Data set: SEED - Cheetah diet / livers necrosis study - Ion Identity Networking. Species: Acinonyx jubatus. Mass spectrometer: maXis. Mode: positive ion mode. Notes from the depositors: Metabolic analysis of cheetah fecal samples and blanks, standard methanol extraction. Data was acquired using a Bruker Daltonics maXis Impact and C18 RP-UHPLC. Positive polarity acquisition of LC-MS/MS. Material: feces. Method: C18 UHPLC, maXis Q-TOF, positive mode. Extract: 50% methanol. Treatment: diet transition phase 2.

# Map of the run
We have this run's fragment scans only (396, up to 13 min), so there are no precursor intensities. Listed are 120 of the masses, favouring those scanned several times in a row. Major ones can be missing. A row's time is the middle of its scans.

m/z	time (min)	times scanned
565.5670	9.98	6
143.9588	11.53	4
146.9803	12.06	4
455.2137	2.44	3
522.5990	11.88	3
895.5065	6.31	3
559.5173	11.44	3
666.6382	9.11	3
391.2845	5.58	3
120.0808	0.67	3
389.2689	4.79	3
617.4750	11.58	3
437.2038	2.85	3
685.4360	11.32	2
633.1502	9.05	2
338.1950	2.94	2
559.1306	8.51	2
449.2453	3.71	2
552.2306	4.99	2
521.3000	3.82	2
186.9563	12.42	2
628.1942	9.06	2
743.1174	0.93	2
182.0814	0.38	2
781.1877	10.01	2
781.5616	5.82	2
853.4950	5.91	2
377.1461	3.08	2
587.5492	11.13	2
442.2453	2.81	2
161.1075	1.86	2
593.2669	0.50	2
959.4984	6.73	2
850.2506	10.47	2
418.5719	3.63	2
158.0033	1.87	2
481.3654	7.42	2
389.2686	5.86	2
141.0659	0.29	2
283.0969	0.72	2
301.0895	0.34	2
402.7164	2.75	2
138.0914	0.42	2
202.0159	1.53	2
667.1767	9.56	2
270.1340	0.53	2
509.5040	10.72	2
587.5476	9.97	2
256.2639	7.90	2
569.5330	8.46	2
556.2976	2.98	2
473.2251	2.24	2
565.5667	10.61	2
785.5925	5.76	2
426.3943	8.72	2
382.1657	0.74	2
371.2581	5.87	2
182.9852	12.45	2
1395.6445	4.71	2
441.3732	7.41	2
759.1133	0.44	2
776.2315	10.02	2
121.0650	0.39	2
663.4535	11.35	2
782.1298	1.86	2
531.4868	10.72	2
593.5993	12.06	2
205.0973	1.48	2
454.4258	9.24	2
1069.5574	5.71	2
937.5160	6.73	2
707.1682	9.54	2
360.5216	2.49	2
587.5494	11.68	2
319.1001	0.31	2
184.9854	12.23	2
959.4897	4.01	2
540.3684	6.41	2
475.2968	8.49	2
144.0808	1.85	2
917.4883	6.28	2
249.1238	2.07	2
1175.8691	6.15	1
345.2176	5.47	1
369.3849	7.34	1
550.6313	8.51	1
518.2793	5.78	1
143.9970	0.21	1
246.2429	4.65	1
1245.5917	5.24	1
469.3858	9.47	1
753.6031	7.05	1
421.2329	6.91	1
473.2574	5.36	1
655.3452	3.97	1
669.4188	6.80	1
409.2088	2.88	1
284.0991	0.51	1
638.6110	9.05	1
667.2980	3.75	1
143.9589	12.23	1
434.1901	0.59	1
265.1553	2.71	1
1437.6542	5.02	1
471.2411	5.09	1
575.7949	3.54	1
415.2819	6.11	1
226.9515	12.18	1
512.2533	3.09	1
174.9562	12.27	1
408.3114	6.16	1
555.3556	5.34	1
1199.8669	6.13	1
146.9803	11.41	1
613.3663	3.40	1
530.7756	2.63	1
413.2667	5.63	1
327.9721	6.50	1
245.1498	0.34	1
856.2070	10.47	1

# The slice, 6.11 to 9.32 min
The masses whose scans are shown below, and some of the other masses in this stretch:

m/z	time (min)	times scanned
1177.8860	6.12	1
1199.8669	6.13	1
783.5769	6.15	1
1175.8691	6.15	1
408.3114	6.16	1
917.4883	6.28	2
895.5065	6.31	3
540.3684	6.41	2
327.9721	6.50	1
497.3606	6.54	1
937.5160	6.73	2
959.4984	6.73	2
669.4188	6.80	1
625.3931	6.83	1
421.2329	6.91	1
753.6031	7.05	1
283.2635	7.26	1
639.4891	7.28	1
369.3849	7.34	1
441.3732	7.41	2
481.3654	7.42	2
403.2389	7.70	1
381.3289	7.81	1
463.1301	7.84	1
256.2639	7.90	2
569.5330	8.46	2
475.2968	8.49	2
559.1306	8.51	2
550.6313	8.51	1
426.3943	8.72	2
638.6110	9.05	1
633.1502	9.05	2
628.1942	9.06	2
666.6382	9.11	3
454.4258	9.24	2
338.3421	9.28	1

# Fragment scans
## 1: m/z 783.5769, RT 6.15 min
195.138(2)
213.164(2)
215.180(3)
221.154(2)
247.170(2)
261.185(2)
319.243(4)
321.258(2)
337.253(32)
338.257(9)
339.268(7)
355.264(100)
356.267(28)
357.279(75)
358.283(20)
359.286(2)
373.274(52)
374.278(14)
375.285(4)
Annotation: [M+H]+ of C48H78O8; a weak lead is CC(CCC(=O)O)C1CCC2C3C(O)CC4CC(OC(=O)CCC(C)C5CCC6C7C(O)CC8CC(O)CCC8(C)C7CC(O)C56C)CCC4(C)C3CCC12C or something close to it.
Peak formulas, by exact mass:
- 319.243: C24H31+
- 337.253: C24H33O+
- 339.268: C24H35O+
- 355.264: C24H35O2+
- 357.279: C24H37O2+
- 373.274: C24H37O3+
Structure candidates for C48H78O8 [M+H]+, most likely first:
- 0.38 CC(CCC(=O)O)C1CCC2C3C(O)CC4CC(OC(=O)CCC(C)C5CCC6C7C(O)CC8CC(O)CCC8(C)C7CC(O)C56C)CCC4(C)C3CCC12C
- 0.10 CC(CCC(=O)OC1CCC2(C)C(C1)CC(O)C1C2CC(O)C2(C)C(C(C)CCC(=O)O)CCC12)C1CCC2C3CCC4CC(O)CCC4(C)C3CC(O)C12C
- 0.07 CC(CCC(=O)OC1CCC2(C)C(C1)CC(O)C1C2CC(O)C2(C)C(C(C)CCC(=O)O)CCC12)C1CCC2C3C(O)CC4CC(O)CCC4(C)C3CCC12C
- 0.45 not listed

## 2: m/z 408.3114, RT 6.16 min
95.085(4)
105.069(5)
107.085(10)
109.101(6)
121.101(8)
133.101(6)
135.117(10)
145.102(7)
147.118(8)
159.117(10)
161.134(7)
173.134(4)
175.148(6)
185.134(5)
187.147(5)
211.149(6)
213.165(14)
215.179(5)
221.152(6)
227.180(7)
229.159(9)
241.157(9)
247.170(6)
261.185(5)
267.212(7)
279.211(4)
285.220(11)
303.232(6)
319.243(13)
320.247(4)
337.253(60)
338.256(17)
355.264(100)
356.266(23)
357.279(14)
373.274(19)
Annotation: [M+NH4]+ of C24H38O4; a weak lead is 7alpha-hydroxy-3-oxo-5beta-cholan-24-oate, CC(CCC(=O)O)C1CCC2C3C(O)CC4CC(=O)CCC4(C)C3CCC12C or something close to it. Likely class: Steroids and steroid derivatives.
Peak formulas, by exact mass:
- 95.085: C7H11+
- 105.069: C8H9+
- 107.085: C8H11+
- 109.101: C8H13+
- 121.101: C9H13+
- 133.101: C10H13+
- 135.117: C10H15+
- 145.102: C11H13+
- 147.118: C11H15+
- 159.117: C12H15+
- 175.148: C13H19+
- 211.149: C16H19+
- 213.165: C16H21+
- 247.170: C16H23O2+
- 261.185: C17H25O2+
- 279.211: C21H27+
- 303.232: C20H31O2+
- 319.243: C24H31+
- 337.253: C24H33O+
- 355.264: C24H35O2+
- 373.274: C24H37O3+
Structure candidates for C24H38O4 [M+NH4]+, most likely first:
- 0.41 7alpha-hydroxy-3-oxo-5beta-cholan-24-oate, CC(CCC(=O)O)C1CCC2C3C(O)CC4CC(=O)CCC4(C)C3CCC12C
- 0.24 12alpha-hydroxy-3-oxo-5beta-cholan-24-oate, CC(CCC(=O)O)C1CCC2C3CCC4CC(=O)CCC4(C)C3CC(O)C12C
- 0.06 3beta-Hydroxy-11-oxo-5beta-cholan-24-oic Acid, CC(CCC(=O)O)C1CCC2C3CCC4CC(O)CCC4(C)C3C(=O)CC12C
- 0.05 CC(CCC(=O)O)C1CCC2C3CC(=O)C4CC(O)CCC4(C)C3CCC12C
- 0.24 not listed

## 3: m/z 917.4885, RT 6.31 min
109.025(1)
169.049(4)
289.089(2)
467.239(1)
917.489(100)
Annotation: Tentative composition C47H74NaO16+. This scan alone may not settle the call.
Peak formulas, by exact mass:
- 109.025: C4H6NaO2+
- 169.049: C8H9O4+
- 289.089: C10H18NaO8+
- 467.239: C35H31O+
- 917.489: precursor

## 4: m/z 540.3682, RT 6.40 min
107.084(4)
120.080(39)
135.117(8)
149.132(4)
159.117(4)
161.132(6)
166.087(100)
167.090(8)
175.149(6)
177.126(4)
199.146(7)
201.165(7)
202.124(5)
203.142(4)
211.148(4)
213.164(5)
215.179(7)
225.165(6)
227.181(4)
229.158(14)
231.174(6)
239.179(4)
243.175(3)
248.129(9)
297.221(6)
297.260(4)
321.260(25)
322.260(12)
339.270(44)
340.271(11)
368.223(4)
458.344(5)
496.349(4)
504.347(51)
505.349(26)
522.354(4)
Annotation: [M+H]+ of C33H49NO5, probably Phe-DCA, CC(CCC(=O)NC(Cc1ccccc1)C(=O)O)C1CCC2C3CCC4CC(O)CCC4(C)C3CC(O)C12C. Likely class: Steroids and steroid derivatives.
Peak formulas, by exact mass:
- 120.080: C8H10N+ phenylalanine immonium
- 135.117: C10H15+
- 159.117: C12H15+
- 161.132: C12H17+
- 166.087: C9H12NO2+
- 175.149: C13H19+
- 202.124: C13H16NO+
- 203.142: C14H19O+
- 211.148: C16H19+
- 213.164: C16H21+
- 215.179: C16H23+
- 225.165: C17H21+
- 231.174: C16H23O+
- 239.179: C18H23+
- 248.129: C14H18NO3+
- 297.221: C21H29O+
- 322.260: C16H36NO5+
- 339.270: C24H35O+
- 504.347: C33H46NO3+
Structure candidates for C33H49NO5 [M+H]+, most likely first:
- 0.72 Phe-DCA, CC(CCC(=O)NC(Cc1ccccc1)C(=O)O)C1CCC2C3CCC4CC(O)CCC4(C)C3CC(O)C12C
- 0.04 Phenylalanine conjugated chenodeoxycholic acid, CC(CCC(=O)NC(Cc1ccccc1)C(=O)O)C1CCC2C3C(O)CC4CC(O)CCC4(C)C3CCC12C
- 0.24 not listed

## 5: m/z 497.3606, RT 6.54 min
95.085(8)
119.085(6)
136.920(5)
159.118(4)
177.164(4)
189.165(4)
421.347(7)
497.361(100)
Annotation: Tentative composition C30H50NaO4+.
Peak formulas, by exact mass:
- 95.085: C7H11+
- 119.085: C9H11+
- 159.118: C12H15+
- 177.164: C13H21+
- 189.165: C14H21+
- 421.347: C30H45O+
- 497.361: precursor
Structure candidates for C30H50O4 [M+Na]+, most likely first:
- 0.11 CC12CCC3C(C)(CO)C(O)CCC3(C)C1CCC1C(=CCC3C(C)(C)C(O)C(O)CC13C)C2
- 0.04 tetrahydroxysqualene, CC(=CCCC=C(C)CCC=C(C)CCC=C(CO)CO)CCC=C(C)CCC=C(CO)CO
- 0.04 Sterenoid L, CC(CCC(O)C(C)(C)O)C1CCC2(C)C3=C(CC2C1(C)O)C1(C)CCC(=O)C(C)(C)C1CC3
- 0.81 not listed

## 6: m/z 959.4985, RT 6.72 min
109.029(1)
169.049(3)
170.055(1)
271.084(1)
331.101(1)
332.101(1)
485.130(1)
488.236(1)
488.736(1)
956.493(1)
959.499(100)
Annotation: Tentative composition C49H76NaO17+. This scan alone may not settle the call.
Peak formulas, by exact mass:
- 109.029: C6H5O2+
- 169.049: C8H9O4+
- 331.101: C12H20NaO9+
- 332.101: C19H17NaO4+•
- 488.236: C34H32O3+•
- 959.499: precursor

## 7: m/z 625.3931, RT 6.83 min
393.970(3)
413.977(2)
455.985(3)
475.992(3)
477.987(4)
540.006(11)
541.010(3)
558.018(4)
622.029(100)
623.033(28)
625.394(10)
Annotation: Tentative composition C34H57O10+. The call may need more than this one scan. Much of the strong signal is not assigned to this ion.

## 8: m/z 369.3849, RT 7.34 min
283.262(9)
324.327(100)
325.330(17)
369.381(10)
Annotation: Likely Stearamidopropyl dimethylamine, CCCCCCCCCCCCCCCCCC(=O)NCCCN(C)C or a close isomer (C23H48N2O, [M+H]+). Likely class: Fatty Acyls.
Peak formulas, by exact mass:
- 324.327: C21H42NO+
- 369.381: precursor

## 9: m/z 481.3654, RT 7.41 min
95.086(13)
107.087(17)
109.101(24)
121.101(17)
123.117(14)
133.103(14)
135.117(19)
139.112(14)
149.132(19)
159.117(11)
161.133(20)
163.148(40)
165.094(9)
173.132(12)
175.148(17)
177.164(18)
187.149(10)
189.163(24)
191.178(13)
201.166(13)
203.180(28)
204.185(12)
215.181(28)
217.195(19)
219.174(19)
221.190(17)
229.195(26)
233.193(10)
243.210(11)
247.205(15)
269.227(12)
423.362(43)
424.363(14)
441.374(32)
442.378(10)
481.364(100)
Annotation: C30H50NaO3+; most likely C30H50O3 as [M+Na]+. No structure assigned.
Peak formulas, by exact mass:
- 95.086: C7H11+
- 109.101: C8H13+
- 121.101: C9H13+
- 123.117: C9H15+
- 135.117: C10H15+
- 139.112: C9H15O+
- 149.132: C11H17+
- 159.117: C12H15+
- 161.133: C12H17+
- 163.148: C12H19+
- 173.132: C13H17+
- 175.148: C13H19+
- 177.164: C13H21+
- 187.149: C14H19+
- 189.163: C14H21+
- 203.180: C15H23+
- 217.195: C16H25+
- 219.174: C15H23O+
- 221.190: C15H25O+
- 229.195: C17H25+
- 247.205: C17H27O+
- 269.227: C20H29+
- 423.362: C30H47O+
- 441.374: C30H49O2+
- 481.364: precursor

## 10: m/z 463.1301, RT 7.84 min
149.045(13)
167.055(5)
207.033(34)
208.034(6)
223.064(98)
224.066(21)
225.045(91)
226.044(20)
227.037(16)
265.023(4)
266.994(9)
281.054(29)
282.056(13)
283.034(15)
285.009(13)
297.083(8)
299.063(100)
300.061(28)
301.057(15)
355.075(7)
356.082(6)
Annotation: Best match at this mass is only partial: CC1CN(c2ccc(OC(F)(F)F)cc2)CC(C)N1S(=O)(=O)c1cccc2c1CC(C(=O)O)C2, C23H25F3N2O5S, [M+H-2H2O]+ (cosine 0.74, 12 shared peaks). No formula scored well. Low-mass fragments fit 149.045 C5H9O5+.

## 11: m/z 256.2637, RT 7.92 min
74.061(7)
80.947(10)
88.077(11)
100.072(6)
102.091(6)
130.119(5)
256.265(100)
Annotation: Ion formula C16H34NO+; adduct and structure open.

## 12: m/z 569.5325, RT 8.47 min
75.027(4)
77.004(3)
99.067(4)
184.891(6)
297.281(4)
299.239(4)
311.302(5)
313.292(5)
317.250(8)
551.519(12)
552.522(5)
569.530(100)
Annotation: Likely inorganic or metal-containing ion. This scan alone may not settle the call.

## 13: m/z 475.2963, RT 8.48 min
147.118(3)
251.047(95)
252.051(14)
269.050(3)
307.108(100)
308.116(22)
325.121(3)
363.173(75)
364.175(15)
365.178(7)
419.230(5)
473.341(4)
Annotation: C28H44O4P+; most likely C28H43O4P as [M+H]+. No structure assigned. Likely class: Organic phosphoric acids and derivatives.
Peak formulas, by exact mass:
- 251.047: C12H12O4P+
- 363.173: C20H28O4P+

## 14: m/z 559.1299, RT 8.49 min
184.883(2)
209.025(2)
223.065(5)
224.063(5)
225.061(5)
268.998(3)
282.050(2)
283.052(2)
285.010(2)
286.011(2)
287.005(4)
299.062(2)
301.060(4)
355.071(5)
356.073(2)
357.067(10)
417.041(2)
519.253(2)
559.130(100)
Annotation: Likely siloxane background ion. This scan alone may not settle the call.

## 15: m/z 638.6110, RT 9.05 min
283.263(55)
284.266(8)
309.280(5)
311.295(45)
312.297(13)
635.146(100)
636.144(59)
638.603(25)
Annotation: Tentative composition C40H80NO4+. This scan alone may not settle the call. Much of the strong signal is not assigned to this ion.

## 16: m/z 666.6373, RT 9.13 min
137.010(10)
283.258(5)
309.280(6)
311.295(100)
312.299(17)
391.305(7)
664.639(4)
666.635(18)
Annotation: Tentative composition C42H84NO4+.
Peak formulas, by exact mass:
- 309.280: C20H37O2+
- 311.295: C20H39O2+
- 666.635: precursor

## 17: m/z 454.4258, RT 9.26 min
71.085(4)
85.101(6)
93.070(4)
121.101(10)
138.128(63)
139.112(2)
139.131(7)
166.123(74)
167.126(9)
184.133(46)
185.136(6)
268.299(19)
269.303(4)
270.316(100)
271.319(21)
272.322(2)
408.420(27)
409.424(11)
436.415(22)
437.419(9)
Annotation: [M+H]+ of C28H55NO3; a weak lead is 10-(octadecylamino)-10-oxodecanoic acid, CCCCCCCCCCCCCCCCCCNC(=O)CCCCCCCCC(=O)O or something close to it. Likely class: Fatty Acyls.
Peak formulas, by exact mass:
- 85.101: C6H13+
- 93.070: C7H9+
- 121.101: C9H13+
- 138.128: C9H16N+
- 166.123: C10H16NO+
- 184.133: C10H18NO2+
- 268.299: C18H38N+
- 270.316: C18H40N+
- 408.420: C27H54NO+
- 436.415: C28H54NO2+

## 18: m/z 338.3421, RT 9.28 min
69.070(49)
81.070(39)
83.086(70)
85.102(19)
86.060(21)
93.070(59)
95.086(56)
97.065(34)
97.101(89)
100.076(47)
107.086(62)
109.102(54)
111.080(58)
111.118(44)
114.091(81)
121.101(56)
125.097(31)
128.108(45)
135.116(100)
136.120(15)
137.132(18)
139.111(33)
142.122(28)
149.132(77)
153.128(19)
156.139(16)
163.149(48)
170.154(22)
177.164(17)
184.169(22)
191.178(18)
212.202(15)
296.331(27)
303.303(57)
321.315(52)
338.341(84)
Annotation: C22H44NO+; most likely C22H43NO as [M+H]+. No structure assigned. Likely class: Fatty Acyls.
Peak formulas, by exact mass:
- 69.070: C5H9+
- 81.070: C6H9+
- 83.086: C6H11+
- 85.102: C6H13+
- 86.060: C4H8NO+
- 93.070: C7H9+
- 95.086: C7H11+
- 97.065: C6H9O+
- 97.101: C7H13+
- 100.076: C5H10NO+
- 107.086: C8H11+
- 109.102: C8H13+
- 111.080: C7H11O+
- 111.118: C8H15+
- 114.091: C6H12NO+
- 121.101: C9H13+
- 125.097: C8H13O+
- 128.108: C7H14NO+
- 135.116: C10H15+
- 137.132: C10H17+
- 142.122: C8H16NO+
- 149.132: C11H17+
- 153.128: C10H17O+
- 156.139: C9H18NO+
- 170.154: C10H20NO+
- 177.164: C13H21+
- 184.169: C11H22NO+
- 212.202: C13H26NO+
- 296.331: C20H42N+
- 321.315: C22H41O+
- 338.341: precursor

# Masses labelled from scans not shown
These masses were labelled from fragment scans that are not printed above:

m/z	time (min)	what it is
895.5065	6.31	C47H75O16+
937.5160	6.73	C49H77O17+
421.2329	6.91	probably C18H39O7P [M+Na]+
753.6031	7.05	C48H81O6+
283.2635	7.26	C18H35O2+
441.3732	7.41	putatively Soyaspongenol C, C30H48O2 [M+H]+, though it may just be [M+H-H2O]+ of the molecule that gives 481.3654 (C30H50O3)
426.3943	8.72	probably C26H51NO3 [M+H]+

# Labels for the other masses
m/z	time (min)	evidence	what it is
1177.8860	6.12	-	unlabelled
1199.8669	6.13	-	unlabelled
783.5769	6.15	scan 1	tentatively CC(CCC(=O)O)C1CCC2C3C(O)CC4CC(OC(=O)CCC(C)C5CCC6C7C(O)CC8CC(O)CCC8(C)C7CC(O)C56C)CCC4(C)C3CCC12C or an isomer, C48H78O8 [M+H]+
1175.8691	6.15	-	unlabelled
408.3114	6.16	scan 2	tentatively 7alpha-hydroxy-3-oxo-5beta-cholan-24-oate or an isomer, C24H38O4 [M+NH4]+
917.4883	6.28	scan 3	tentatively C47H74NaO16+
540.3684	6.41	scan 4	likely Phe-DCA, C33H49NO5 [M+H]+
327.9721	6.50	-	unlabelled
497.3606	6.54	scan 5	tentatively C30H50NaO4+
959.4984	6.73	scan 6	tentatively C49H76NaO17+
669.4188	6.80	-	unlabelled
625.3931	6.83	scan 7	tentatively C34H57O10+ (the spectrum may be mixed)
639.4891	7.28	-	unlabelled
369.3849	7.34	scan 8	likely Stearamidopropyl dimethylamine or an isomer, C23H48N2O [M+H]+, usually a lab contaminant
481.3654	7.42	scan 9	probably C30H50O3 [M+Na]+
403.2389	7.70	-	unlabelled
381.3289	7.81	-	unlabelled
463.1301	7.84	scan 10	unlabelled
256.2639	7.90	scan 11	probably C16H34NO+
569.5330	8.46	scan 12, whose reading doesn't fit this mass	unlabelled
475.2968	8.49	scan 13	probably C28H43O4P [M+H]+
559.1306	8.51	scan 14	probably a siloxane background ion
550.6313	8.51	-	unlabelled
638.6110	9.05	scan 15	tentatively C40H80NO4+ (the spectrum may be mixed)
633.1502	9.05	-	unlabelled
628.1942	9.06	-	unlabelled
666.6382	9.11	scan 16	tentatively C42H84NO4+
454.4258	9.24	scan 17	tentatively 10-(octadecylamino)-10-oxodecanoic acid or an isomer, C28H55NO3 [M+H]+, usually a lab contaminant
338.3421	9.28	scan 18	probably C22H43NO [M+H]+